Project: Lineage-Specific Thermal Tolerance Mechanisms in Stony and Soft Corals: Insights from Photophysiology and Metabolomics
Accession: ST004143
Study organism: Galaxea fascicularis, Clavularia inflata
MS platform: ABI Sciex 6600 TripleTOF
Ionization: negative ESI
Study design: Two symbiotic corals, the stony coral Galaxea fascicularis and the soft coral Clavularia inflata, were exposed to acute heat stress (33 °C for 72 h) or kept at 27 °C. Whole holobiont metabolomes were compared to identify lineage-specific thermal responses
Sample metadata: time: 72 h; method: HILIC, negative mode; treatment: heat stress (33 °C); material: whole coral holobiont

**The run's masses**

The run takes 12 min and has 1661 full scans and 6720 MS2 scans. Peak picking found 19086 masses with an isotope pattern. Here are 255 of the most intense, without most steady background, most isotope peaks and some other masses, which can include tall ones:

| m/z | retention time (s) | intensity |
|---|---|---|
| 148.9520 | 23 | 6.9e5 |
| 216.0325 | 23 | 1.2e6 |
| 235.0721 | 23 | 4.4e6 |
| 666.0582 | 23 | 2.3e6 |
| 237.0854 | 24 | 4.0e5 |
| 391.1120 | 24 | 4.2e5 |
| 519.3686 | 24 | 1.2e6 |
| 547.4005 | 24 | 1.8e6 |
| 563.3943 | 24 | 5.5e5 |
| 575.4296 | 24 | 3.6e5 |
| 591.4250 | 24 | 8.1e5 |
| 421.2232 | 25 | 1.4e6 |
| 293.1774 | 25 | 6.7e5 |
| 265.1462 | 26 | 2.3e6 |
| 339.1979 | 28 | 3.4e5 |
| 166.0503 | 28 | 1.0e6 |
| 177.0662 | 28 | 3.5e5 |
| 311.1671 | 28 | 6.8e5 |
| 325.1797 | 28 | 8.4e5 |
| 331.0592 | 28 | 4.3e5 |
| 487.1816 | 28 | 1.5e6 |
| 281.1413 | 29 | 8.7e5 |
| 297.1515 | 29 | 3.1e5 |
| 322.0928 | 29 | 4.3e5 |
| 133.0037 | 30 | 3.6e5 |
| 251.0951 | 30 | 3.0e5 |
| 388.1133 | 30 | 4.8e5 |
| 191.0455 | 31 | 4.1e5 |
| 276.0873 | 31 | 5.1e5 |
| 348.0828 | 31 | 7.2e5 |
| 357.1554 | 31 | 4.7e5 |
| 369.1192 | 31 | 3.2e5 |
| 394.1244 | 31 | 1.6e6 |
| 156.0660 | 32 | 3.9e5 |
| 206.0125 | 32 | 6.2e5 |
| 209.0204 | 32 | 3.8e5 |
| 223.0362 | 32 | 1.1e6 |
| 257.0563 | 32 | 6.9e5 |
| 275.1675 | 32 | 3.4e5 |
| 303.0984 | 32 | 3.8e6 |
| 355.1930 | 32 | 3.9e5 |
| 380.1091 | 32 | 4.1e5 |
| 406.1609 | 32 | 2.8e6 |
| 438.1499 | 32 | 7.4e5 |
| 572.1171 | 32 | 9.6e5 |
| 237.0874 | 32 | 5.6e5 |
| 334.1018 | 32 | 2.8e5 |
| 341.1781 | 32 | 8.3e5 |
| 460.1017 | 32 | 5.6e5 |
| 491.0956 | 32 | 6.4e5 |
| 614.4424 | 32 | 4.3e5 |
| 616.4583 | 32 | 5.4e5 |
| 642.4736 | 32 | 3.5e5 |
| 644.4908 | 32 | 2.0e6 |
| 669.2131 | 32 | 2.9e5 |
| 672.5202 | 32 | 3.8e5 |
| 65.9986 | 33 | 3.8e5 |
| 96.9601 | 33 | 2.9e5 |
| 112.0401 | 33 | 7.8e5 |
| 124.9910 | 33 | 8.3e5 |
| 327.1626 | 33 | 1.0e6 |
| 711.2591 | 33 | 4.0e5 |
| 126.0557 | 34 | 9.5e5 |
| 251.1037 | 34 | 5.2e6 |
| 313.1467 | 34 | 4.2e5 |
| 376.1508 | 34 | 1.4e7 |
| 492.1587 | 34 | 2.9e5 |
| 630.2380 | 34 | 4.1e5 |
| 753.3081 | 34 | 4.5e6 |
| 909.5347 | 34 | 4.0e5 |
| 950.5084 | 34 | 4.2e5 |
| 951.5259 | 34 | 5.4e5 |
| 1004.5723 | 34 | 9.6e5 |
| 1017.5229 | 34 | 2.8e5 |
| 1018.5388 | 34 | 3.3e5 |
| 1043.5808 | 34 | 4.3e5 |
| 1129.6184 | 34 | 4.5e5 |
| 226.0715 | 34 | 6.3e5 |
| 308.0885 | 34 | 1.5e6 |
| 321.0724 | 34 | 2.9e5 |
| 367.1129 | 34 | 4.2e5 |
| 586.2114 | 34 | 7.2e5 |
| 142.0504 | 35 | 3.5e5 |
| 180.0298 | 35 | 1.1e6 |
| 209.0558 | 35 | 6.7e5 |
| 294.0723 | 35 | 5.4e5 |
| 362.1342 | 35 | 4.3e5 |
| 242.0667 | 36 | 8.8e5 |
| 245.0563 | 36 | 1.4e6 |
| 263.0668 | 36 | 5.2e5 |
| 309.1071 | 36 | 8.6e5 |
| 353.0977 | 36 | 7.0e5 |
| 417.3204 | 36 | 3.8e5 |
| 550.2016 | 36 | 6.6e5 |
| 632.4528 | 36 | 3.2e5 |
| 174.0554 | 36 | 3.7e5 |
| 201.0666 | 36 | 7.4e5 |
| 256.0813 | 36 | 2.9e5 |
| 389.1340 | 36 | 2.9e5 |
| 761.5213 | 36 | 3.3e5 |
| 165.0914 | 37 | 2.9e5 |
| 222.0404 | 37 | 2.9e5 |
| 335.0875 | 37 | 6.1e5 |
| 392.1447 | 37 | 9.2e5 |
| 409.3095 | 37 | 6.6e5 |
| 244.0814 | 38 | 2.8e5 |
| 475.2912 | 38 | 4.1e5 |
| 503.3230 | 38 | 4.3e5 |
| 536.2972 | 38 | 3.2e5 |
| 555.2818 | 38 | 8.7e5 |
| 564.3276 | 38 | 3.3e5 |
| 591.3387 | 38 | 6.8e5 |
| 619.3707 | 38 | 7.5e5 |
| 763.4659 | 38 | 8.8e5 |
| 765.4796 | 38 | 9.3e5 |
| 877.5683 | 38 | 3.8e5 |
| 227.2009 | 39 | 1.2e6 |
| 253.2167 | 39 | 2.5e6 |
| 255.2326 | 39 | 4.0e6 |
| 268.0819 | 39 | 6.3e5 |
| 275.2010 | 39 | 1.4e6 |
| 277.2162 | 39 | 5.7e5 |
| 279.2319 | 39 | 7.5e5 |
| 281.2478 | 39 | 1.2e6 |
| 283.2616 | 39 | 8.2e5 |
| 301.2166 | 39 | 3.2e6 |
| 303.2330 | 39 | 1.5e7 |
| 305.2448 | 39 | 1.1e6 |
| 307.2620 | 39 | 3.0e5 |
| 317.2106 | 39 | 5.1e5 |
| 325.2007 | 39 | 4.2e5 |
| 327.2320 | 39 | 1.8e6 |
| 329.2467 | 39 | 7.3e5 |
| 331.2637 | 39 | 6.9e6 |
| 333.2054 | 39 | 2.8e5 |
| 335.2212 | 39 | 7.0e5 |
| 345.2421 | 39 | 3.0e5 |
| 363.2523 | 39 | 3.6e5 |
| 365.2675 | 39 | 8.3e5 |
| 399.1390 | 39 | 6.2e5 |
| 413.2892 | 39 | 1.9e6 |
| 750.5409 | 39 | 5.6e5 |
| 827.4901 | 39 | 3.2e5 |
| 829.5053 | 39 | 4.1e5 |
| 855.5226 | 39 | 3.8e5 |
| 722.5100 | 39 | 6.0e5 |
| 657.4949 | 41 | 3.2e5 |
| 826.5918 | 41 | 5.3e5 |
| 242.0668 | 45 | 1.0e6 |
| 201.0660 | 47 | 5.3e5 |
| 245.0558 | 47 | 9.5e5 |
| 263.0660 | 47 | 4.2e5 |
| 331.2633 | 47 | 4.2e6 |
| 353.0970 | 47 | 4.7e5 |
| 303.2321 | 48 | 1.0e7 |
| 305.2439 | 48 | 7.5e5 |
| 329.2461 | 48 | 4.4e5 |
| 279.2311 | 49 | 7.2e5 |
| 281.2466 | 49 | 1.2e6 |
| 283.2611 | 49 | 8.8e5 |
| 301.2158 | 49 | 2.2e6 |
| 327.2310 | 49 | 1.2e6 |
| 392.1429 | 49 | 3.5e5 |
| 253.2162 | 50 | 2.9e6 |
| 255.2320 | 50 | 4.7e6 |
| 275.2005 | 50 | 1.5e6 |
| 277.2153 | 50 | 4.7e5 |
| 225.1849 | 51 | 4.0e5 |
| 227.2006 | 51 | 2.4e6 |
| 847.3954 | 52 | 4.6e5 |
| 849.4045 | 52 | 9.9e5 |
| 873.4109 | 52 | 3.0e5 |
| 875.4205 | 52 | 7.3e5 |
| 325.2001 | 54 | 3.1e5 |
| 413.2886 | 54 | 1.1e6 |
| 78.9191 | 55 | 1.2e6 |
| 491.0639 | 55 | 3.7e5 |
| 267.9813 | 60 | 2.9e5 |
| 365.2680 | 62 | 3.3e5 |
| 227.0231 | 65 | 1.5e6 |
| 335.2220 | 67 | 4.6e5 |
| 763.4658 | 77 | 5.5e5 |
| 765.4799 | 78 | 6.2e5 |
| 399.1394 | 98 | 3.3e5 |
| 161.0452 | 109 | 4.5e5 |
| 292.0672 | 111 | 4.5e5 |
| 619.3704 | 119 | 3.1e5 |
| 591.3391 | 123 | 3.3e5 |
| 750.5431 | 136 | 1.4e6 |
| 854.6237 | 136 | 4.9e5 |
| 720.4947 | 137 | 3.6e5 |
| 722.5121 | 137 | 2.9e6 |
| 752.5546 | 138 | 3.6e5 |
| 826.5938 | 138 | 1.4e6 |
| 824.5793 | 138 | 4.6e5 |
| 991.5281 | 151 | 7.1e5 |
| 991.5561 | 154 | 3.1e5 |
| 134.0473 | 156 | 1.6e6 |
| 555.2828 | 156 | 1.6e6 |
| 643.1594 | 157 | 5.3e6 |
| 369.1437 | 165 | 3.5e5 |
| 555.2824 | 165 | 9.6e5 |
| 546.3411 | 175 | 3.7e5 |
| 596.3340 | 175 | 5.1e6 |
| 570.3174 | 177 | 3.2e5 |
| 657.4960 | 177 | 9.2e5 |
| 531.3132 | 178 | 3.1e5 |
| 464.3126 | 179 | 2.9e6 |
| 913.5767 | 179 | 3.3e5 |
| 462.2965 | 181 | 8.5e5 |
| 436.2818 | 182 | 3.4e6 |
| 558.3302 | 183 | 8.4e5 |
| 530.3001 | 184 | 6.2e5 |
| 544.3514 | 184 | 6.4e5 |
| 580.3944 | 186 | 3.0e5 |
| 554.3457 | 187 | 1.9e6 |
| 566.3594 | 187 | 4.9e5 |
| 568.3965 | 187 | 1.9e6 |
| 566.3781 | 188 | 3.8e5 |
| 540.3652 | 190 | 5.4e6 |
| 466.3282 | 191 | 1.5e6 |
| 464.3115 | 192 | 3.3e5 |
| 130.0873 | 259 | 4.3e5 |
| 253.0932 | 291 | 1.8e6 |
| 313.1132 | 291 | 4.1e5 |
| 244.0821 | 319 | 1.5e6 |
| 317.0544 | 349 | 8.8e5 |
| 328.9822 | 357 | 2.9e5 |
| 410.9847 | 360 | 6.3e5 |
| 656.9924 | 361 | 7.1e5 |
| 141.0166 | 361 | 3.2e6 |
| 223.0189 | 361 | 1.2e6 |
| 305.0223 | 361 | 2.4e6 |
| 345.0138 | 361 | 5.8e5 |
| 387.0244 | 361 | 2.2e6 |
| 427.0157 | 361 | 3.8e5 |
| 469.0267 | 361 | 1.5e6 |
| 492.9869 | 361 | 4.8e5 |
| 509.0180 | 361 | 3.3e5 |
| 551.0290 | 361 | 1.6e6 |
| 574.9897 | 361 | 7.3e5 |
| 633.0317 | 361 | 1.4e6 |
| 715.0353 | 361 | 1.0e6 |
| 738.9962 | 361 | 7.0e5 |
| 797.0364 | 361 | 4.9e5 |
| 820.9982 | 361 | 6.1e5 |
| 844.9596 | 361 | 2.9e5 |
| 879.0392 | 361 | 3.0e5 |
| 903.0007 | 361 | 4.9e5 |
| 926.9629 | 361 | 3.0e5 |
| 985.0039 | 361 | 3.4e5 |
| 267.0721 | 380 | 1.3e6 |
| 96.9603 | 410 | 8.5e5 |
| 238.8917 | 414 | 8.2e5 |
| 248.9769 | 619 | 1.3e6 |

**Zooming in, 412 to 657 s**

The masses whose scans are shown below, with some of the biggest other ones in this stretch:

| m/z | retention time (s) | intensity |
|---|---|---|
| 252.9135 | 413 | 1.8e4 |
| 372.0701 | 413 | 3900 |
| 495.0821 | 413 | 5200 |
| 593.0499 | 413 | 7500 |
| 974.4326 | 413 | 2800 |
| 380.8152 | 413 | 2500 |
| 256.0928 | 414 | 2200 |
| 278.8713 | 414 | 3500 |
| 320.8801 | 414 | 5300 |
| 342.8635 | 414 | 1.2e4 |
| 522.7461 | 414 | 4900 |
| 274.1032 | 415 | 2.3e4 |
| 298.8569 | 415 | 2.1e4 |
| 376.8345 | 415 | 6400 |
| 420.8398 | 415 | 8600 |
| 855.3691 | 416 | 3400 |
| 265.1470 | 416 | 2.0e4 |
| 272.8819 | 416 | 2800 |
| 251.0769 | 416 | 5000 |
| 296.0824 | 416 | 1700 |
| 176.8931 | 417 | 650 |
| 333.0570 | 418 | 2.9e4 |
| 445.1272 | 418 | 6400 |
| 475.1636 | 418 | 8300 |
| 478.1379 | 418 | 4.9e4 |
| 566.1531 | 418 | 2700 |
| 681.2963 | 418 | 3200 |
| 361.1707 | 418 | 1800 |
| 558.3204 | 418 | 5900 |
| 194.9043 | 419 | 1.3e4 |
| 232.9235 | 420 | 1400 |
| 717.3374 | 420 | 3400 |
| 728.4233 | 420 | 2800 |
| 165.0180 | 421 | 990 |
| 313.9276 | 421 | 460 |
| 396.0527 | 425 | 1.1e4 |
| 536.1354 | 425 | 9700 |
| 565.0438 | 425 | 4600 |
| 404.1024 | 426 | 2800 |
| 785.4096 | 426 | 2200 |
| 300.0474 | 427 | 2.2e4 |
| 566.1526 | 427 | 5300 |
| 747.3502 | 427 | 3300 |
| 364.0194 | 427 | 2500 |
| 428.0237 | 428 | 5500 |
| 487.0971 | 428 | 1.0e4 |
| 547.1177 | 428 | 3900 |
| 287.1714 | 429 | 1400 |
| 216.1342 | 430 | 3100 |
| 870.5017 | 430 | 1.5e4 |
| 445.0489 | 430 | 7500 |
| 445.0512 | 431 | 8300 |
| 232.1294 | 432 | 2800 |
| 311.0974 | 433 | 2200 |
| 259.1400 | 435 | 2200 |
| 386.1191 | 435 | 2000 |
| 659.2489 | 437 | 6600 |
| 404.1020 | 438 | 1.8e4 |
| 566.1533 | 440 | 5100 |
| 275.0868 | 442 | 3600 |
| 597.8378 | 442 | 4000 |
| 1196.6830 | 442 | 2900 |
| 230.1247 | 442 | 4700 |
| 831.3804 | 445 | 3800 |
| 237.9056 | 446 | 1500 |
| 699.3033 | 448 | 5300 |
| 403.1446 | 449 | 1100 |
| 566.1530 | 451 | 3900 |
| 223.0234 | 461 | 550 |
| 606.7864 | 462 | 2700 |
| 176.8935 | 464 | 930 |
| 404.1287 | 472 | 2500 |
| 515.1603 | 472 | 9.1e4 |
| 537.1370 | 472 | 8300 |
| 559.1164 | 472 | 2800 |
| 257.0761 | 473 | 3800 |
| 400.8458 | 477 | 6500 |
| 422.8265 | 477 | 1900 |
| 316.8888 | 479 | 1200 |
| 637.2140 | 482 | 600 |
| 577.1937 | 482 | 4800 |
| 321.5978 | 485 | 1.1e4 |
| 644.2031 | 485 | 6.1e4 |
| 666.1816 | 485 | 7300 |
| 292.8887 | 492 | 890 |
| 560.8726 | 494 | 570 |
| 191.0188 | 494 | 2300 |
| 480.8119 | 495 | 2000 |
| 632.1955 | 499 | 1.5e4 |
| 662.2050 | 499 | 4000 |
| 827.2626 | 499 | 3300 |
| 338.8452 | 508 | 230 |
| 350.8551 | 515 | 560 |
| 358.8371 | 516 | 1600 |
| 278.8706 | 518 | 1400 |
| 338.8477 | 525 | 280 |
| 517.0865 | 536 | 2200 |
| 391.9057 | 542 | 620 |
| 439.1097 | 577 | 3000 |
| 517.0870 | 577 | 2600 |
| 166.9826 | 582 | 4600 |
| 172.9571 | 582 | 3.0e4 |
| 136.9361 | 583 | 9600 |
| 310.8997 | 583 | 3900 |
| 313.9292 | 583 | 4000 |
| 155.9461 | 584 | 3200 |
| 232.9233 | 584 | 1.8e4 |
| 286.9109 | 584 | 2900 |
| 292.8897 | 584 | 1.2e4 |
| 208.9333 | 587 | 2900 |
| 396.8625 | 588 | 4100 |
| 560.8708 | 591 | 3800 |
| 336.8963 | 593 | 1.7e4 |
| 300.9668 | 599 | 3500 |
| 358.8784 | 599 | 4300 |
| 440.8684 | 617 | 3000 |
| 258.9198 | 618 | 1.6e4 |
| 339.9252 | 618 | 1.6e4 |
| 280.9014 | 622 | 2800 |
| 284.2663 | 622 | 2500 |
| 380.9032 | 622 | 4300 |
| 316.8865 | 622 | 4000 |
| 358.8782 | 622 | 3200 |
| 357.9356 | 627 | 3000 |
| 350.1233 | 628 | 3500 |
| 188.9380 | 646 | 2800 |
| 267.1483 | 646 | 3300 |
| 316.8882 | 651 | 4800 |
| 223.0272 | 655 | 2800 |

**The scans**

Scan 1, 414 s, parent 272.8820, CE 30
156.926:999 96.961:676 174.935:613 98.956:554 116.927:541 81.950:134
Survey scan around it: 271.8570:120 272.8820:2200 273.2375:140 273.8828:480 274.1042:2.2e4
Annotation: Likely inorganic or metal-containing ion.

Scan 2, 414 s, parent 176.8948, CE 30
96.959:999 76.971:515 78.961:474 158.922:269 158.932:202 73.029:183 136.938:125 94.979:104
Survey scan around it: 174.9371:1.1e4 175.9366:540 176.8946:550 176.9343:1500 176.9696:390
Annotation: Likely inorganic or metal-containing ion. The spectrum may be mixed.

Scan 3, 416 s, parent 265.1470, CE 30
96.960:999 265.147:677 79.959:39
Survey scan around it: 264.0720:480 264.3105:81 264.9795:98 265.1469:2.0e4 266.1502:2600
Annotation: Ion formula probably C12H25O4S-.
Possible structures for C12H26O4S [M-H]- (probability): dodecan-5-yl hydrogen sulfate, CCCCCCCC(CCCC)OS(=O)(=O)O, p=15% | dodecan-6-yl hydrogen sulfate, CCCCCCC(CCCCC)OS(=O)(=O)O, p=3% | Dodecyl sulfate, CCCCCCCCCCCCOS(=O)(=O)O, p=3% | something else, p=79%
Peaks: 265.147 = C12H25O4S- (precursor) | 96.960 = HO4S- loss of C12H24

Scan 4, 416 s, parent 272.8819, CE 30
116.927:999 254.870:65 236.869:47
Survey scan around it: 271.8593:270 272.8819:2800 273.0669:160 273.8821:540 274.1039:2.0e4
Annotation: Likely inorganic or metal-containing ion. This scan alone may not settle the call.

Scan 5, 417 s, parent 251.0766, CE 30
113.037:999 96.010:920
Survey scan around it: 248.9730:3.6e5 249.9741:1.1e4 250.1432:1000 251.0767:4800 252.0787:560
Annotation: Likely formula C10H12N4O4 ([M-H]-, ion C10H11N4O4-).
Peaks: 113.037 = C4H5N2O2- loss of C6H6N2O2 | 96.010 = C4H2NO2- loss of C6H9N3O2

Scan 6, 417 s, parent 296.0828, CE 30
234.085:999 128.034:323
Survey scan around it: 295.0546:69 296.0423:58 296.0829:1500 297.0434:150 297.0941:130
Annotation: Tentatively gamma-Glutamylglutamine, NC(=O)CCC(NC(=O)CCC(N)C(=O)O)C(=O)O (C10H17N3O6, [M+Na-2H]-). Likely class: Carboxylic acids and derivatives. Another ion of the same compound would help confirm this.
Peaks: 234.085 = C9H13N3NaO3- loss of CH2O3

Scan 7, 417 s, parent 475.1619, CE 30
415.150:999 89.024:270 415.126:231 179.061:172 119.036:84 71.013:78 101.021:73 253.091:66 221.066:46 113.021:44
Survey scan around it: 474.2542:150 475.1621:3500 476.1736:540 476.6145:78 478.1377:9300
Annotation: Likely formula C15H28O13 ([M+CH3COO]-, ion C17H31O15-).
Possible structures for C15H28O13 [M+CH3COO]- (probability): OCC1OC(OCC(O)COC2OC(CO)C(O)C(O)C2O)C(O)C(O)C1O, p=8% | OCC(O)C(O)C1OC(CO)C(OC2OC(CO)C(O)C(O)C2O)C(O)C1O, p=3% | something else, p=89%
Peaks: 415.150 = C15H27O13- loss of C2H4O2 | 253.091 = C9H17O8- | 221.066 = C8H13O7- | 119.036 = C4H7O4- | 89.024 = C3H5O3- | 71.013 = C3H3O2-

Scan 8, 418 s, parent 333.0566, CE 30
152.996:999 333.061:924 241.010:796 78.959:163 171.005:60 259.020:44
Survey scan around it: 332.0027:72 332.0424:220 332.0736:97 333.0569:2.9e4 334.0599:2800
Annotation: Likely formula C9H19O11P ([M-H]-, ion C9H18O11P-).
Possible structures for C9H19O11P [M-H]- (probability): Glycerylphosphoinositol, O=P(O)(OCC(O)CO)OC1C(O)C(O)C(O)C(O)C1O, p=49% | O=P(O)(OCC(O)CO)OC1OC(CO)C(O)C(O)C1O, p=7% | O=P(O)(OC(CO)CO)OC1C(O)C(O)C(O)C(O)C1O (in silico), p=3% | something else, p=41%
Peaks: 333.061 = C9H18O11P- (precursor) | 259.020 = C6H12O9P- loss of C3H6O2 | 241.010 = C6H10O8P- loss of C3H8O3 | 171.005 = C3H8O6P- loss of C6H10O5 | 152.996 = C3H6O5P- loss of C6H12O6 | 78.959 = O3P-

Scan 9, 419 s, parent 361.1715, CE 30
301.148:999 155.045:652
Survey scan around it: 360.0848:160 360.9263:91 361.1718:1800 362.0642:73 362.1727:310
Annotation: Ion formula probably C14H25N4O7-. This scan alone may not settle the call. Some main peaks are unassigned, so the spectrum may be mixed.

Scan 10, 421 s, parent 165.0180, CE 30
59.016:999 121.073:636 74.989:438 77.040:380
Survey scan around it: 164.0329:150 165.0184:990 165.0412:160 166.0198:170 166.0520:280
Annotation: Ion formula probably C8H5O4-. Some main peaks are unassigned, so the spectrum may be mixed.

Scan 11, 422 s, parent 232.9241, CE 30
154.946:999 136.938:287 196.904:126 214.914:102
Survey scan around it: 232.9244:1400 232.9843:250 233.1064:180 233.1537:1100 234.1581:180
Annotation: Likely inorganic or metal-containing ion. The spectrum may be mixed.

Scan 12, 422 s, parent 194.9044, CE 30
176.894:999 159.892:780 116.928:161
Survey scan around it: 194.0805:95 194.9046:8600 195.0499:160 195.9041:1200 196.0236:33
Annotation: Likely inorganic or metal-containing ion.

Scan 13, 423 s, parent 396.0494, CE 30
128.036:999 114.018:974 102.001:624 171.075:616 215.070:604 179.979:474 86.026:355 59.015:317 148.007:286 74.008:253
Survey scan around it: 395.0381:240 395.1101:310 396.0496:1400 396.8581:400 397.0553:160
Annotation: Likely formula C12H19N3O8S2 ([M-H]-, ion C12H18N3O8S2-).
Possible structures for C12H19N3O8S2 [M-H]- (probability): NC(CCC(=O)NC(CSSCC(NC=O)C(=O)O)C(=O)O)C(=O)O (in silico), p=16% | something else, p=84%
Peaks: 148.007 = C4H6NO3S- | 128.036 = C5H6NO3- | 114.018 = C4H4NO3- | 102.001 = C3H4NOS- | 86.026 = C3H4NO2- | 74.008 = C2H4NS- | 59.015 = C2H3O2-

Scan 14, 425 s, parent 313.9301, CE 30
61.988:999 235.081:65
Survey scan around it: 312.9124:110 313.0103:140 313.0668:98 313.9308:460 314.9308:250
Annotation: Likely inorganic or metal-containing ion. This scan alone may not settle the call.

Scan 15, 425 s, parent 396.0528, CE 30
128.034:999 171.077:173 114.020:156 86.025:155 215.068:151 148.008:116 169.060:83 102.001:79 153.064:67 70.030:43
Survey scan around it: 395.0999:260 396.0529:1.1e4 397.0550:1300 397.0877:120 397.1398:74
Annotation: Likely formula C12H19N3O8S2 ([M-H]-, ion C12H18N3O8S2-). Likely class: Carboxylic acids and derivatives.
Possible structures for C12H19N3O8S2 [M-H]- (probability): NC(CCC(=O)NC(CSSCC(NC=O)C(=O)O)C(=O)O)C(=O)O (in silico), p=16% | something else, p=84%
Peaks: 171.077 = C7H11N2O3- | 169.060 = C7H9N2O3- | 148.008 = C4H6NO3S- | 128.034 = C5H6NO3- | 114.020 = C4H4NO3- | 102.001 = C3H4NOS- | 86.025 = C3H4NO2- | 70.030 = C3H4NO-

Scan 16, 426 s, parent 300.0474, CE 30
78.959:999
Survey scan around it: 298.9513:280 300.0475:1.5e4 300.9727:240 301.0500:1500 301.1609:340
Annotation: Likely formula C8H16NO9P ([M-H]-, ion C8H15NO9P-). Likely class: Organooxygen compounds.
Possible structures for C8H16NO9P [M-H]- (probability): N-Acetyl-glucosamine 1-phosphate, CC(=O)NC1C(OP(=O)(O)O)OC(CO)C(O)C1O, p=28% | N-Acetyl-D-Glucosamine 6-Phosphate, CC(=O)NC1C(O)OC(COP(=O)(O)O)C(O)C1O, p=5% | something else, p=67%
Peaks: 78.959 = O3P-

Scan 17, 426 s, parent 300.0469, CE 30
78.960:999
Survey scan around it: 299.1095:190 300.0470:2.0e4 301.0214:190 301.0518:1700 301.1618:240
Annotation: Likely formula C8H16NO9P ([M-H]-, ion C8H15NO9P-). Likely class: Organooxygen compounds.
Possible structures for C8H16NO9P [M-H]- (probability): N-Acetyl-glucosamine 1-phosphate, CC(=O)NC1C(OP(=O)(O)O)OC(CO)C(O)C1O, p=28% | N-Acetyl-D-Glucosamine 6-Phosphate, CC(=O)NC1C(O)OC(COP(=O)(O)O)C(O)C1O, p=5% | something else, p=67%
Peaks: 78.960 = O3P-

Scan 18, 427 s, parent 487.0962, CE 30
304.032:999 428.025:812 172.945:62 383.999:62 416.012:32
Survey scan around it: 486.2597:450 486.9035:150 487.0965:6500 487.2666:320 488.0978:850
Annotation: [M-H]- of C14H26N4O11P2; a weak lead is Citicoline, C[N+](C)(C)CCOP(=O)(O)OP(=O)([O-])OCC1OC(n2ccc(N)nc2=O)C(O)C1O or something close to it.
Possible structures for C14H26N4O11P2 [M-H]- (probability): Citicoline, C[N+](C)(C)CCOP(=O)(O)OP(=O)([O-])OCC1OC(n2ccc(N)nc2=O)C(O)C1O, p=44% | something else, p=56%
Peaks: 428.025 = C11H16N3O11P2- loss of C3H9N | 383.999 = C9H12N3O10P2- loss of C5H13NO

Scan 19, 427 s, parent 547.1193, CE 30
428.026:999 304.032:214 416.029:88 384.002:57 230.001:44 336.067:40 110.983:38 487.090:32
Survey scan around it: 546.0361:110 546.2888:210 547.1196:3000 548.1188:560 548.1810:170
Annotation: Appears at about the same time as scan 18, and the two masses fit one molecule, C14H26N4O11P2, as [M-H]- there and [M+CH3COO]- here. [M+CH3COO]- of C14H26N4O11P2; a weak lead is Citicoline, C[N+](C)(C)CCOP(=O)(O)OP(=O)([O-])OCC1OC(n2ccc(N)nc2=O)C(O)C1O or something close to it. Another ion of the same compound would help confirm this.
Peaks: 428.026 = C11H16N3O11P2- loss of C5H13NO2

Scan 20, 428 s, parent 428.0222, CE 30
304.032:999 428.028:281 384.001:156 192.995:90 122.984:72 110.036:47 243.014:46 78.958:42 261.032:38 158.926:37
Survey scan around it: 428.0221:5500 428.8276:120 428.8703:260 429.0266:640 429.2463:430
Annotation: Comes out with scan 18, whose fragments include this mass, so it may be a piece formed before the scan. Without that clue: Ion formula C11H16N3O11P2-; adduct and structure open. May be an in-source fragment.

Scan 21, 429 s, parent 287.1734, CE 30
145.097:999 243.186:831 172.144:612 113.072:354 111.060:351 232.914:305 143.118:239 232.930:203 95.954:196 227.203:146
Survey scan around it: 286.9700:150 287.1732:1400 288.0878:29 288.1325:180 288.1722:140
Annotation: Ion formula probably C12H23N4O4-.
Possible structures for C12H24N4O4 [M-H]- (probability): alanylalanyllysine, CC(N)C(=O)NC(C)C(=O)NC(CCCCN)C(=O)O, p=42% | something else, p=58%
Peaks: 172.144 = C8H18N3O- loss of C4H5NO3 | 145.097 = C6H13N2O2- loss of C6H10N2O2 | 143.118 = C7H15N2O- loss of C5H8N2O3 | 113.072 = C5H9N2O- loss of C7H14N2O3

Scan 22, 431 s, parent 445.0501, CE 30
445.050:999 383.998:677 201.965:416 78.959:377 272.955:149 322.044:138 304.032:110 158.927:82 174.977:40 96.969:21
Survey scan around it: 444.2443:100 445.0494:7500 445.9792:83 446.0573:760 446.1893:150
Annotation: Cdp-ethanolamine, NCCOP(=O)(O)OP(=O)(O)OCC1OC(n2ccc(N)nc2=O)C(O)C1O or a close isomer (C11H20N4O11P2, [M-H]-).
Possible structures for C11H20N4O11P2 [M-H]- (probability): Cdp-ethanolamine, NCCOP(=O)(O)OP(=O)(O)OCC1OC(n2ccc(N)nc2=O)C(O)C1O, p=48% | something else, p=52%
Peaks: 445.050 = C11H19N4O11P2- (precursor) | 383.998 = C9H12N3O10P2- loss of C2H7NO | 78.959 = O3P-

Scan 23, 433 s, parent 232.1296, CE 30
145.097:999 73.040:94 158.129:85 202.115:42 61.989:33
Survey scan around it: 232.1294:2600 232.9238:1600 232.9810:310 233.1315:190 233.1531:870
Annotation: Likely formula C9H19N3O4 ([M-H]-, ion C9H18N3O4-). This scan alone may not settle the call.
Possible structures for C9H19N3O4 [M-H]- (probability): Lysinoalanine, (S,S)-, NC(CCCCNCC(N)C(=O)O)C(=O)O, p=12% | something else, p=88%
Peaks: 158.129 = C7H16N3O- loss of C2H2O3 | 145.097 = C6H13N2O2- loss of C3H5NO2 | 73.040 = C2H5N2O- loss of C7H13NO3

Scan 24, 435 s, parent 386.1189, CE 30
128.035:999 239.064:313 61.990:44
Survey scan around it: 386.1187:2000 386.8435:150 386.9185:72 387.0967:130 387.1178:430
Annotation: Ion formula probably C15H20N3O9-. This scan alone may not settle the call.
Peaks: 128.035 = C5H6NO3-

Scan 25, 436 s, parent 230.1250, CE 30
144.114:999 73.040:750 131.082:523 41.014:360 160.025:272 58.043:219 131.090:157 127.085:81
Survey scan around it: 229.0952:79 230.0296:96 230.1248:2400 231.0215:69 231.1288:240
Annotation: Likely formula C8H17N5O3 ([M-H]-, ion C8H16N5O3-).
Possible structures for C8H17N5O3 [M-H]- (probability): Gly-Arg, N=C(N)NCCCC(NC(=O)CN)C(=O)O, p=46% | something else, p=54%
Peaks: 144.114 = C6H14N3O- loss of C2H2N2O2 | 131.082 = C5H11N2O2- loss of C3H5N3O | 73.040 = C2H5N2O- loss of C6H11N3O2

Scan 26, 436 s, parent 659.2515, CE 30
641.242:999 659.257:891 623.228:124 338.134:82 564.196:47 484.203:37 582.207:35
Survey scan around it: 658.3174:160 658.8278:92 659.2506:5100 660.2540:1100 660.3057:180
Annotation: Likely formula C26H40N6O14 ([M-H]-, ion C26H39N6O14-).
Peaks: 659.257 = C26H39N6O14- (precursor) | 641.242 = C26H37N6O13- loss of H2O | 623.228 = C26H35N6O12- loss of 2 H2O | 564.196 = C24H30N5O11-

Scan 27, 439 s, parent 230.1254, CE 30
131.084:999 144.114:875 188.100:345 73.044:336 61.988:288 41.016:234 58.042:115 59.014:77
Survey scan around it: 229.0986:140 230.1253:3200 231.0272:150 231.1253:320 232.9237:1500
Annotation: Ion formula C8H16N5O3-; adduct and structure open. Likely class: Carboxylic acids and derivatives.
Peaks: 144.114 = C6H14N3O- loss of C2H2N2O2 | 131.084 = C5H11N2O2- loss of C3H5N3O | 59.014 = C2H3O2- loss of C6H13N5O

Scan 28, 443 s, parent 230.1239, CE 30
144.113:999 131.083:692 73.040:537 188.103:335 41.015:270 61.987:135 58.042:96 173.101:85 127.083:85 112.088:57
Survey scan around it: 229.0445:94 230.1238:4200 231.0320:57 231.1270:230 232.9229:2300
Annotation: Ion formula C8H16N5O3-; adduct and structure open.
Peaks: 188.103 = C7H14N3O3- loss of CH2N2 | 144.113 = C6H14N3O- loss of C2H2N2O2 | 131.083 = C5H11N2O2- loss of C3H5N3O | 112.088 = C5H10N3- loss of C3H6N2O3 | 73.040 = C2H5N2O- loss of C6H11N3O2

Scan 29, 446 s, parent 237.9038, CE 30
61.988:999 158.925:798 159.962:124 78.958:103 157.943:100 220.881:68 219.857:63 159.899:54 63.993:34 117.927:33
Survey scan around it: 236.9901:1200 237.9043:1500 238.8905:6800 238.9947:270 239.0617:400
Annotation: Likely inorganic or metal-containing ion.

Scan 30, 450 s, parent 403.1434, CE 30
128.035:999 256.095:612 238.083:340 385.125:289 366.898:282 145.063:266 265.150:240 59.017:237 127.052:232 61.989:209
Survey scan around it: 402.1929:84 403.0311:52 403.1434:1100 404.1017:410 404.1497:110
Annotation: Ion formula probably C15H23N4O9-. This scan alone may not settle the call.
Peaks: 256.095 = C10H14N3O5- loss of C5H9NO4 | 238.083 = C10H12N3O4- loss of C5H11NO5 | 145.063 = C5H9N2O3- | 128.035 = C5H6NO3- | 127.052 = C5H7N2O2-

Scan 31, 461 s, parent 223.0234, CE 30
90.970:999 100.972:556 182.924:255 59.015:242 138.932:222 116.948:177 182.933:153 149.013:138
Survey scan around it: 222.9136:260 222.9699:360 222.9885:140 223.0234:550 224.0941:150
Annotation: Likely inorganic or metal-containing ion. The spectrum may be mixed.

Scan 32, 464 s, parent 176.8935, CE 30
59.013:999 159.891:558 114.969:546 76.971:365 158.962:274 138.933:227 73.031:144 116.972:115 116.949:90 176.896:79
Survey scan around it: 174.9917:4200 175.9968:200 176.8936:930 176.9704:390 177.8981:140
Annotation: Likely inorganic or metal-containing ion.

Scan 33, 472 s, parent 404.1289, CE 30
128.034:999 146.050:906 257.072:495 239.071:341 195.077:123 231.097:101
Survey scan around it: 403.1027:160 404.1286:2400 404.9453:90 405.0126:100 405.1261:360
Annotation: Ion formula probably C15H22N3O10-.
Peaks: 231.097 = C9H15N2O5- loss of C6H7NO5 | 195.077 = C9H11N2O3- | 128.034 = C5H6NO3-

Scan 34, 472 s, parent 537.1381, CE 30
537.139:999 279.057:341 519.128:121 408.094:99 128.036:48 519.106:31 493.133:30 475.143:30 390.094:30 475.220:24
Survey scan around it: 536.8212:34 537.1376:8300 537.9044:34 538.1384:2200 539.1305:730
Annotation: Ion formula probably C20H26N4NaO12-. Another ion of the same compound would help confirm this.
Peaks: 537.139 = C20H26N4NaO12- (precursor) | 475.143 = C19H24N4NaO9- loss of CH2O3 | 128.036 = C5H6NO3-

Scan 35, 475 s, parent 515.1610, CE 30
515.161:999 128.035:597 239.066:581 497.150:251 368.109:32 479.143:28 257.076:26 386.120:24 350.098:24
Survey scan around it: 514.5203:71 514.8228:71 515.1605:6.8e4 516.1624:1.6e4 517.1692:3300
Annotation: Likely formula C20H28N4O12 ([M-H]-, ion C20H27N4O12-).
Possible structures for C20H28N4O12 [M-H]- (probability): O=C(O)CCC(NC(=O)C(CCC(=O)O)NC(=O)C(CCC(=O)O)NC(=O)C1CCC(=O)N1)C(=O)O (in silico), p=13% | O=C(O)CCC1NC(=O)C(CCC(=O)O)NC(=O)C(CCC(=O)O)NC(=O)C(CCC(=O)O)NC1=O (in silico), p=7% | something else, p=80%
Peaks: 515.161 = C20H27N4O12- (precursor) | 497.150 = C20H25N4O11- loss of H2O | 479.143 = C20H23N4O10- loss of 2 H2O | 386.120 = C15H20N3O9- loss of C5H7NO3 | 368.109 = C15H18N3O8- loss of C5H9NO4 | 350.098 = C15H16N3O7- loss of C5H11NO5 | 239.066 = C10H11N2O5- | 128.035 = C5H6NO3-

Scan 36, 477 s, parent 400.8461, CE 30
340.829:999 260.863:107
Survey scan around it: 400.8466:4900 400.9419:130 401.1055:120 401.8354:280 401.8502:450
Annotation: Ion formula probably C10H7Cl6O4-.
Possible structures for C8H4Cl6O2 [M+CH3COO]- (probability): O=C(O)C1CC2(Cl)C(Cl)=C(Cl)C1(Cl)C2(Cl)Cl, p=46% | something else, p=54%
Peaks: 340.829 = C8H3Cl6O2- loss of C2H4O2 | 260.863 = C7H2Cl5- loss of C3H5ClO4

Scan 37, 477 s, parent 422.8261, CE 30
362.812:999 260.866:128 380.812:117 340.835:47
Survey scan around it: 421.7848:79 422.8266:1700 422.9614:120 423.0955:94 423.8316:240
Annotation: Likely inorganic or metal-containing ion.

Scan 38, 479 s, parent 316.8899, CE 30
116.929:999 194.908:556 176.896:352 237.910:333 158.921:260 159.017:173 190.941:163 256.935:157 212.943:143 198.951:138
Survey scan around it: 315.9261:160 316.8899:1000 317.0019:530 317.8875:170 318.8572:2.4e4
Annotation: Likely inorganic or metal-containing ion. This scan alone may not settle the call.

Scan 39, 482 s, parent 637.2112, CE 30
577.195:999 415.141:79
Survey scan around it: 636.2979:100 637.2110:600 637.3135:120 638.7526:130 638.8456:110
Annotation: Ion formula probably C30H37O15-.
Peaks: 577.195 = C28H33O13- loss of C2H4O2

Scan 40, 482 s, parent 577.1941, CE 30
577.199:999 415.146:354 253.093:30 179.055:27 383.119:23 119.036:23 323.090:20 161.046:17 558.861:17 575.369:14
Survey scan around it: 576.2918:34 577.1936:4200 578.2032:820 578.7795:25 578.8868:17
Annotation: Ion formula probably C21H37O18-.
Peaks: 577.199 = C21H37O18- (precursor) | 415.146 = C15H27O13- loss of C6H10O5 | 383.119 = C14H23O12- loss of C7H14O6 | 253.093 = C9H17O8- | 179.055 = C6H11O6- | 161.046 = C6H9O5- | 119.036 = C4H7O4-

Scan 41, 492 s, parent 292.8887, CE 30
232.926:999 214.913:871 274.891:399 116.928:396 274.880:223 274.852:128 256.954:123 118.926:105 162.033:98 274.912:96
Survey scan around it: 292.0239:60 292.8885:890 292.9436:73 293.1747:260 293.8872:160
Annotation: Likely inorganic or metal-containing ion.

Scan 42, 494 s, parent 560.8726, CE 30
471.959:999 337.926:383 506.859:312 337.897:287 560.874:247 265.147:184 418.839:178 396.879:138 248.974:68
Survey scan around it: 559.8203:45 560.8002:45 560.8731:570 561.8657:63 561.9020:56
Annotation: Likely inorganic or metal-containing ion.

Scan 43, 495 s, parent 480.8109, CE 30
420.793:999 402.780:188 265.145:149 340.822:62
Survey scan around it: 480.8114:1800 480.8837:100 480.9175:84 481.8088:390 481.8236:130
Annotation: Likely inorganic or metal-containing ion.

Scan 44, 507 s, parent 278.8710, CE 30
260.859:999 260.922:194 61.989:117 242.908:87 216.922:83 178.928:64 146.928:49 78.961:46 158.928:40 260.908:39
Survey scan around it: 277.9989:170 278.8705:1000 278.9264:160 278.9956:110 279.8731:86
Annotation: Likely inorganic or metal-containing ion.

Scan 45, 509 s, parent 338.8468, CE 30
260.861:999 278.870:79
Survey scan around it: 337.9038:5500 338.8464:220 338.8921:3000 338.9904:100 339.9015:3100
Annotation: Likely inorganic or metal-containing ion. The spectrum may be mixed.

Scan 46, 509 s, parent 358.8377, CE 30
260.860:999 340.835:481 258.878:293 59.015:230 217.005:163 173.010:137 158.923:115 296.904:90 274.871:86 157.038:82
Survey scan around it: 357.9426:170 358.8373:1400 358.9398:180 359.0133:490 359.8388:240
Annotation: Likely inorganic or metal-containing ion. This scan alone may not settle the call.

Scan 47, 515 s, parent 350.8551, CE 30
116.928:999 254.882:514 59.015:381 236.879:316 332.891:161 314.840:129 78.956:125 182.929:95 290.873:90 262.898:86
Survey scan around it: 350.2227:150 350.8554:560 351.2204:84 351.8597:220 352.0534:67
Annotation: Likely inorganic or metal-containing ion.

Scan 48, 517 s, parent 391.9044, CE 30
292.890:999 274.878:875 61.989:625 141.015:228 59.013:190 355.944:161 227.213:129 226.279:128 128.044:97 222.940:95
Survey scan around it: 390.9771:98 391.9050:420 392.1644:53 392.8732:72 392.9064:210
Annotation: Likely inorganic or metal-containing ion.

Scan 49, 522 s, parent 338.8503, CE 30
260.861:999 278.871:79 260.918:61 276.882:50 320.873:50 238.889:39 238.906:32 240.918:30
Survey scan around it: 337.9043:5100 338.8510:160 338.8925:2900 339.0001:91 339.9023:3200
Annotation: Likely inorganic or metal-containing ion. The spectrum may be mixed.

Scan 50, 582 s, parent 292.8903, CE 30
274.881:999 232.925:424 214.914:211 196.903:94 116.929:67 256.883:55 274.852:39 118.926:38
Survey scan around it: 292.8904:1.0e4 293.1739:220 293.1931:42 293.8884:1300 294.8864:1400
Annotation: Likely inorganic or metal-containing ion.

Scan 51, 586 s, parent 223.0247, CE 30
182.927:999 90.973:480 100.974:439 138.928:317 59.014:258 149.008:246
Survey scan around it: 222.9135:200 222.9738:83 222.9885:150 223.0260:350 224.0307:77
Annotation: Likely inorganic or metal-containing ion. The spectrum may be mixed.

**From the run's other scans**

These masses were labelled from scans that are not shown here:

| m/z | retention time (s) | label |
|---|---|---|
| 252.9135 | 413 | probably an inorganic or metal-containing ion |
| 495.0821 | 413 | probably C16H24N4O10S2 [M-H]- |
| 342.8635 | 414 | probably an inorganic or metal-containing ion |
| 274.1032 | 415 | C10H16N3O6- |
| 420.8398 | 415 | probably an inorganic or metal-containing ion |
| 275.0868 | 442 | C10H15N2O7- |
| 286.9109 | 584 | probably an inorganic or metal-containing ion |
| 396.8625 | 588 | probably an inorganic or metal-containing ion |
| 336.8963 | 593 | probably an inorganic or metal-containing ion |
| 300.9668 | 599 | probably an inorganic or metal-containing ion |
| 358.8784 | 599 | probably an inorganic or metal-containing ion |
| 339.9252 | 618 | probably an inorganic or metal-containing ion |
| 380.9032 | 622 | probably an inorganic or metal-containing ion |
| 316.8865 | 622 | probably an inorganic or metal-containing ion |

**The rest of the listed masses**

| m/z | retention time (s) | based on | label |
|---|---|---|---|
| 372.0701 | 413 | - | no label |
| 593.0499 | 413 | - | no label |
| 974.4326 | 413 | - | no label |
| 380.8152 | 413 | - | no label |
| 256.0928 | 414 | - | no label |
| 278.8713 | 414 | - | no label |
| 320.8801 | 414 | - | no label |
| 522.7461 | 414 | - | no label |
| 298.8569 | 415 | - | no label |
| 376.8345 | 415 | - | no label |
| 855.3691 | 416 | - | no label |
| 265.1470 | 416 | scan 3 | tentatively C12H25O4S- |
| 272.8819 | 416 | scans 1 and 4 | probably an inorganic or metal-containing ion |
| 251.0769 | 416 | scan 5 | probably C10H12N4O4 [M-H]- |
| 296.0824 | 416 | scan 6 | tentatively gamma-Glutamylglutamine, C10H17N3O6 [M+Na-2H]- |
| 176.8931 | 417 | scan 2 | probably an inorganic or metal-containing ion |
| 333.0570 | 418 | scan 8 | probably C9H19O11P [M-H]- |
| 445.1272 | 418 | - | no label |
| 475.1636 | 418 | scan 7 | probably C15H28O13 [M+CH3COO]- |
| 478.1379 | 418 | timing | probably [M+NO3]- of the molecule that gives 475.1636 (C15H28O13) |
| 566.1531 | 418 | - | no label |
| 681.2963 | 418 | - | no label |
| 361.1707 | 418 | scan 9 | tentatively C14H25N4O7- (the spectrum may be mixed) |
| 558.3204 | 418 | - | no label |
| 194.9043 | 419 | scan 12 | probably an inorganic or metal-containing ion |
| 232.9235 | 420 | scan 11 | probably an inorganic or metal-containing ion |
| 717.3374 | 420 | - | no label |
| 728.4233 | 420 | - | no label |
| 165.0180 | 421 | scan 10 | tentatively C8H5O4- (the spectrum may be mixed) |
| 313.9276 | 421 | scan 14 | probably an inorganic or metal-containing ion |
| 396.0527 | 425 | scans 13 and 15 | probably C12H19N3O8S2 [M-H]- |
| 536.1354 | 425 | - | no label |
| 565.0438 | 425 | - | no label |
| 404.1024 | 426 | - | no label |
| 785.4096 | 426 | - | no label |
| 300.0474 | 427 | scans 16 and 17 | probably C8H16NO9P [M-H]- |
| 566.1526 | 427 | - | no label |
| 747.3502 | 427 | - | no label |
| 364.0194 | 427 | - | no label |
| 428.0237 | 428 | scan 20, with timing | C11H16N3O11P2-, probably an in-source fragment of the molecule that gives 487.0971 (tentatively Citicoline or an isomer) |
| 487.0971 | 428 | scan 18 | tentatively Citicoline or an isomer, C14H26N4O11P2 [M-H]- |
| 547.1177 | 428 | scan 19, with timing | probably [M+CH3COO]- of the molecule that gives 487.0971 (tentatively Citicoline or an isomer) |
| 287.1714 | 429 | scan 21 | tentatively C12H23N4O4- |
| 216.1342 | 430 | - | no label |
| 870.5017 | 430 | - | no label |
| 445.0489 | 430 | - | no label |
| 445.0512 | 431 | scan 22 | Cdp-ethanolamine or an isomer, C11H20N4O11P2 [M-H]- |
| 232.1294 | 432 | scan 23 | probably C9H19N3O4 [M-H]- |
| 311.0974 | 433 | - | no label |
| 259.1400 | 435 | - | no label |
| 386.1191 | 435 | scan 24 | tentatively C15H20N3O9- |
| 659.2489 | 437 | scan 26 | probably C26H40N6O14 [M-H]- |
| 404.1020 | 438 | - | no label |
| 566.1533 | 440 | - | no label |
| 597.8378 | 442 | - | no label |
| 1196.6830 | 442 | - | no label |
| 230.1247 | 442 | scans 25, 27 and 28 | probably C8H17N5O3 [M-H]- |
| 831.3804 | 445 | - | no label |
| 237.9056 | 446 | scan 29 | probably an inorganic or metal-containing ion |
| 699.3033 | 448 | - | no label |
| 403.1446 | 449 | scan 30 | tentatively C15H23N4O9- |
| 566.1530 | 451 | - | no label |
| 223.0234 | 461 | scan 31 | probably an inorganic or metal-containing ion |
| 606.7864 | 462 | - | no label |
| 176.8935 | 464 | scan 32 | probably an inorganic or metal-containing ion |
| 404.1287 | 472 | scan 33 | tentatively C15H22N3O10- |
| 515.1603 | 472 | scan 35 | probably C20H28N4O12 [M-H]- |
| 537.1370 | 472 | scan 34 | tentatively C20H26N4NaO12- |
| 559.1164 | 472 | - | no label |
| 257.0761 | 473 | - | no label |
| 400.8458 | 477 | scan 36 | tentatively C10H7Cl6O4- |
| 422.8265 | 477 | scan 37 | probably an inorganic or metal-containing ion |
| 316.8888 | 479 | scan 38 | probably an inorganic or metal-containing ion |
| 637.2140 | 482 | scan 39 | tentatively C30H37O15- |
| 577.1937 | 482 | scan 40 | tentatively C21H37O18- |
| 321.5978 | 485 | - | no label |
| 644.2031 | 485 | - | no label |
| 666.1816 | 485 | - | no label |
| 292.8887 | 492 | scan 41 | probably an inorganic or metal-containing ion |
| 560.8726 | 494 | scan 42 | probably an inorganic or metal-containing ion |
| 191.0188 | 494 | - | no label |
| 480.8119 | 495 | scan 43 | probably an inorganic or metal-containing ion |
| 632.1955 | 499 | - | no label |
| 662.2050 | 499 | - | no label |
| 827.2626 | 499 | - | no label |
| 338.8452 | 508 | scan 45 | probably an inorganic or metal-containing ion |
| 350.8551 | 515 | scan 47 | probably an inorganic or metal-containing ion |
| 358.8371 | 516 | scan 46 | probably an inorganic or metal-containing ion |
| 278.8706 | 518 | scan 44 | probably an inorganic or metal-containing ion |
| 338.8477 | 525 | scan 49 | probably an inorganic or metal-containing ion |
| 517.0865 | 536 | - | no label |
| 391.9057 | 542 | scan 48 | probably an inorganic or metal-containing ion |
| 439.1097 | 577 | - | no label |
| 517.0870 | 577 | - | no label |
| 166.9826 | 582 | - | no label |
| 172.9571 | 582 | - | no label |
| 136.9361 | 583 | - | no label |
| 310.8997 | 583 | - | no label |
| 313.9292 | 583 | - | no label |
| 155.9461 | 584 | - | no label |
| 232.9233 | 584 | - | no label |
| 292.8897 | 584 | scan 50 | probably an inorganic or metal-containing ion |
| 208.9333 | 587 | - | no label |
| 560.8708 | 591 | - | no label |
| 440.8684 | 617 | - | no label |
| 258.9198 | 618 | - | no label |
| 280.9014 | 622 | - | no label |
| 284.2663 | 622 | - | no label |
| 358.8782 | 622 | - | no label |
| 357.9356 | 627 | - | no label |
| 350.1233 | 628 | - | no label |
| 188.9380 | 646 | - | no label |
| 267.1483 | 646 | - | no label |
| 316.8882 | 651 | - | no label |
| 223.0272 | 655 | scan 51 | probably an inorganic or metal-containing ion |

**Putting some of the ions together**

- At 418 s, 2 masses probably come from one molecule, C15H28O13: 475.1636 [M+CH3COO]- and 478.1379 [M+NO3]-.
- At 428 s, 3 masses probably come from one molecule, tentatively Citicoline or an isomer (C14H26N4O11P2): 487.0971 [M-H]-, 547.1177 [M+CH3COO]- and 428.0237 fragment.